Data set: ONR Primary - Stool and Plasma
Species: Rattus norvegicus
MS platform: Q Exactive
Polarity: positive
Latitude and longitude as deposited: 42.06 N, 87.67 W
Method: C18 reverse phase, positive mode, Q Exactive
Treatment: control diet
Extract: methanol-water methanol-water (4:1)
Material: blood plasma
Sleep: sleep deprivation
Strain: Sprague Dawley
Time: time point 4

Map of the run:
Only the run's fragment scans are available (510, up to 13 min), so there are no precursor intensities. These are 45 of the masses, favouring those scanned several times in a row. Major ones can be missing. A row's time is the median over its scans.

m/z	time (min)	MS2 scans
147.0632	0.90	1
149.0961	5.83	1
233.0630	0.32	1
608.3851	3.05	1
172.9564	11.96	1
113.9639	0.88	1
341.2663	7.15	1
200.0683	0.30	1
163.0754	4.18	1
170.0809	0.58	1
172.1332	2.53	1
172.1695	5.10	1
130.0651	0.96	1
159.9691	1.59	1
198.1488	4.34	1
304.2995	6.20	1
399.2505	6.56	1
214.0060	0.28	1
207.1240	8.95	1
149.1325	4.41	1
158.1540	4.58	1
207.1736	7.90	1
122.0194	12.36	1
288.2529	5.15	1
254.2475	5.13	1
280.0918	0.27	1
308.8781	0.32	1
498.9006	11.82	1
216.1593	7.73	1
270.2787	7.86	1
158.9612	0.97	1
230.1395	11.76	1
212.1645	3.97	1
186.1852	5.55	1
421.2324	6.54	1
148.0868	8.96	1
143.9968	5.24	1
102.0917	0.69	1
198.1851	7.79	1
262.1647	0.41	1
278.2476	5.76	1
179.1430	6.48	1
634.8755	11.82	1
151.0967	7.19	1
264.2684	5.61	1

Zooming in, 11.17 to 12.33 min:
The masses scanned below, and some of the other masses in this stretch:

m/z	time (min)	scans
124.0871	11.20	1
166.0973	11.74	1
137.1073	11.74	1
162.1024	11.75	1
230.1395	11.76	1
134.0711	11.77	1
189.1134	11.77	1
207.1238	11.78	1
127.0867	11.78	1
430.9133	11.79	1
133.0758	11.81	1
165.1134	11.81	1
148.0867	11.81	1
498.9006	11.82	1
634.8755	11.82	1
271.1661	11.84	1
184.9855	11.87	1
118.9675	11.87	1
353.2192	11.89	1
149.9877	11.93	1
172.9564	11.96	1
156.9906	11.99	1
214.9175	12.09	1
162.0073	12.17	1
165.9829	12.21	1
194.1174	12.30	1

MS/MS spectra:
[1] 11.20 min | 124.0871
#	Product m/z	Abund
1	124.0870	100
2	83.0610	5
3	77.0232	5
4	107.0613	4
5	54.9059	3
The ion is C6H10N3+.
Peak formulas, by exact mass: 83.0610 C4H7N2+ (loss of C2H3N); 107.0613 C6H7N2+ (loss of NH3); 124.0870 precursor

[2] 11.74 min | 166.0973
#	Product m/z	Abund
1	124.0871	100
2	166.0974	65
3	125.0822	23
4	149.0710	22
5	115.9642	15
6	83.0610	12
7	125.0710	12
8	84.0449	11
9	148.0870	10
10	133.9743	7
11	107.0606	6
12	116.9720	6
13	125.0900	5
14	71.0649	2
The ion is C8H12N3O+.
Peak formulas, by exact mass: 83.0610 C4H7N2+ (loss of C4H5NO); 84.0449 C4H6NO+ (loss of C4H6N2); 107.0606 C6H7N2+ (loss of C2H5NO); 124.0871 C6H10N3+ (loss of C2H2O); 125.0710 C6H9N2O+ (loss of C2H3N); 148.0870 C8H10N3+ (loss of H2O); 149.0710 C8H9N2O+ (loss of NH3); 166.0974 precursor

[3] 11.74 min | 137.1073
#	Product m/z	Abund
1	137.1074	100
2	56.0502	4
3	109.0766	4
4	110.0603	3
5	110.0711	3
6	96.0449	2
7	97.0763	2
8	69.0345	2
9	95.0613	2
The ion is C8H13N2+.
Peak formulas, by exact mass: 56.0502 C3H6N+ (loss of C5H7N); 95.0613 C5H7N2+ (loss of C3H6); 97.0763 C5H9N2+ (loss of C3H4); 109.0766 C6H9N2+ (loss of C2H4); 137.1074 precursor

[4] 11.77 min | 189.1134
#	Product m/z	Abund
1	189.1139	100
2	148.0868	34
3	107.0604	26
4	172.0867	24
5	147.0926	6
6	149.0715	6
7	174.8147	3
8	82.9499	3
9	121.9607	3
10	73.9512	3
The ion is C10H13N4+.
Peak formulas, by exact mass: 107.0604 C6H7N2+ (loss of C4H6N2); 147.0926 C9H11N2+ (loss of CH2N2); 148.0868 C8H10N3+ (loss of C2H3N); 172.0867 C10H10N3+ (loss of NH3); 189.1139 precursor

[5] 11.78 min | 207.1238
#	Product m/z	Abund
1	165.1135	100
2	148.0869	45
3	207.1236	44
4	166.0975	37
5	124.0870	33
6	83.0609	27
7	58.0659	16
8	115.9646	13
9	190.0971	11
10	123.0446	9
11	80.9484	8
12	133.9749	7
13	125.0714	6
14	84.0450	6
The ion is C10H15N4O+.
Peak formulas, by exact mass: 58.0659 C3H8N+ (loss of C7H7N3O); 83.0609 C4H7N2+ (loss of C6H8N2O); 84.0450 C4H6NO+ (loss of C6H9N3); 124.0870 C6H10N3+ (loss of C4H5NO); 125.0714 C6H9N2O+ (loss of C4H6N2); 148.0869 C8H10N3+ (loss of C2H5NO); 165.1135 C8H13N4+ (loss of C2H2O); 166.0975 C8H12N3O+ (loss of C2H3N); 190.0971 C10H12N3O+ (loss of NH3); 207.1236 precursor

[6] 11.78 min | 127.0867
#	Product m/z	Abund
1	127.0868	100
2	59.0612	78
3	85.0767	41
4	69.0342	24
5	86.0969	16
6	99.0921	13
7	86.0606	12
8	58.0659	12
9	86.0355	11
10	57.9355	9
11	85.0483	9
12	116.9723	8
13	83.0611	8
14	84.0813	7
C6H11N2O+; most likely C6H10N2O as [M+H]+. No structure assigned.
Structure candidates for C6H10N2O [M+H]+, most likely first: 2,4-dimethyl-4,5-dihydro-1H-pyrimidin-6-one, CC1=NC(C)CC(=O)N1 (0.45); 2-methyl-1,4,5,6-tetrahydro-1,3-diazepin-7-one, CC1=NCCCC(=O)N1 (0.06); something else (0.49)
Peak formulas, by exact mass: 58.0659 C3H8N+ (loss of C3H3NO); 59.0612 C2H7N2+ (loss of C4H4O); 69.0342 C4H5O+ (loss of C2H6N2); 83.0611 C4H7N2+ (loss of C2H4O); 84.0813 C5H10N+ (loss of HNCO); 85.0767 C4H9N2+ (loss of C2H2O); 86.0606 C4H8NO+ (loss of C2H3N); 99.0921 C5H11N2+ (loss of CO); 127.0868 precursor

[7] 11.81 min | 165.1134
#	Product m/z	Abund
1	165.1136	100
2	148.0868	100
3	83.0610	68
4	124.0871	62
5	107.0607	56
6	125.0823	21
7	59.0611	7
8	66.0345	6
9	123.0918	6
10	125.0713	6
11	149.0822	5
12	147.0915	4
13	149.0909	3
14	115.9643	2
The ion is C8H13N4+.
Peak formulas, by exact mass: 59.0611 C2H7N2+ (loss of C6H6N2); 66.0345 C4H4N+ (loss of C4H9N3); 83.0610 C4H7N2+ (loss of C4H6N2); 107.0607 C6H7N2+ (loss of C2H6N2); 123.0918 C7H11N2+ (loss of CH2N2); 124.0871 C6H10N3+ (loss of C2H3N); 125.0823 C5H9N4+ (loss of C3H4); 148.0868 C8H10N3+ (loss of NH3); 149.0822 C7H9N4+ (loss of CH4); 165.1136 precursor

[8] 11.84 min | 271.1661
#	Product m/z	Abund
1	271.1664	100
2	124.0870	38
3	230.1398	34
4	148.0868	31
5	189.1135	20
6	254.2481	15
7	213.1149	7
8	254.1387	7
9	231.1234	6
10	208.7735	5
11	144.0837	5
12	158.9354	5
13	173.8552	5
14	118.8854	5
The ion is C14H19N6+. This ion alone may not settle the call.
Peak formulas, by exact mass: 124.0870 C6H10N3+ (loss of C8H9N3); 148.0868 C8H10N3+ (loss of C6H9N3); 189.1135 C10H13N4+ (loss of C4H6N2); 213.1149 C12H13N4+ (loss of C2H6N2); 230.1398 C12H16N5+ (loss of C2H3N); 271.1664 precursor

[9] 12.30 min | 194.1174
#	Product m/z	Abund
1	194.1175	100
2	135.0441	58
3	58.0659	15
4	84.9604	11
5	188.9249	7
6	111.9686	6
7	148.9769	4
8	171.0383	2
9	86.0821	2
The ion is C11H16NO2+.
Structure candidates for C11H16NO2 [M]+, most likely first: (4-carboxyphenyl)methyl-trimethylazanium, C[N+](C)(C)Cc1ccc(C(=O)O)cc1 (0.40); (3-carboxyphenyl)methyl-trimethylazanium, C[N+](C)(C)Cc1cccc(C(=O)O)c1 (0.05); something else (0.55)
Peak formulas, by exact mass: 58.0659 C3H8N+ (loss of C8H8O2); 135.0441 C8H7O2+ (loss of C3H9N); 194.1175 precursor

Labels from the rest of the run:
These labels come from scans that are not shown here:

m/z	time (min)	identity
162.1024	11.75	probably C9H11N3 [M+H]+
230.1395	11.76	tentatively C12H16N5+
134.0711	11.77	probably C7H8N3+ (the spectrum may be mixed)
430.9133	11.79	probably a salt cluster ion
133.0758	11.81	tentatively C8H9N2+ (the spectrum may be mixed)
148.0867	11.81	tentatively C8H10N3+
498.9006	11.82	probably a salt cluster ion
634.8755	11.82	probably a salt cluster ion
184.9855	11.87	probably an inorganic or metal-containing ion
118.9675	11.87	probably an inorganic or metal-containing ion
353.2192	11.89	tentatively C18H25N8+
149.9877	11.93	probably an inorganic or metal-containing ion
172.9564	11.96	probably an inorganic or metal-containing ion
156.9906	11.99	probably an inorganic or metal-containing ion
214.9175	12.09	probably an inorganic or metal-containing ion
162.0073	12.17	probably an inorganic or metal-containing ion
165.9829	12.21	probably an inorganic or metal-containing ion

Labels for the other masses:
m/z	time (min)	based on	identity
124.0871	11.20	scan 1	C6H10N3+
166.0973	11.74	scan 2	C8H12N3O+
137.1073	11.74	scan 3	C8H13N2+
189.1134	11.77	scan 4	C10H13N4+
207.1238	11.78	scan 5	C10H15N4O+
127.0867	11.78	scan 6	probably C6H10N2O [M+H]+
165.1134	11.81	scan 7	C8H13N4+
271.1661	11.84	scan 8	probably C14H19N6+
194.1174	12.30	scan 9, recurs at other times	C11H16NO2+ (perhaps background, or a peak's tail)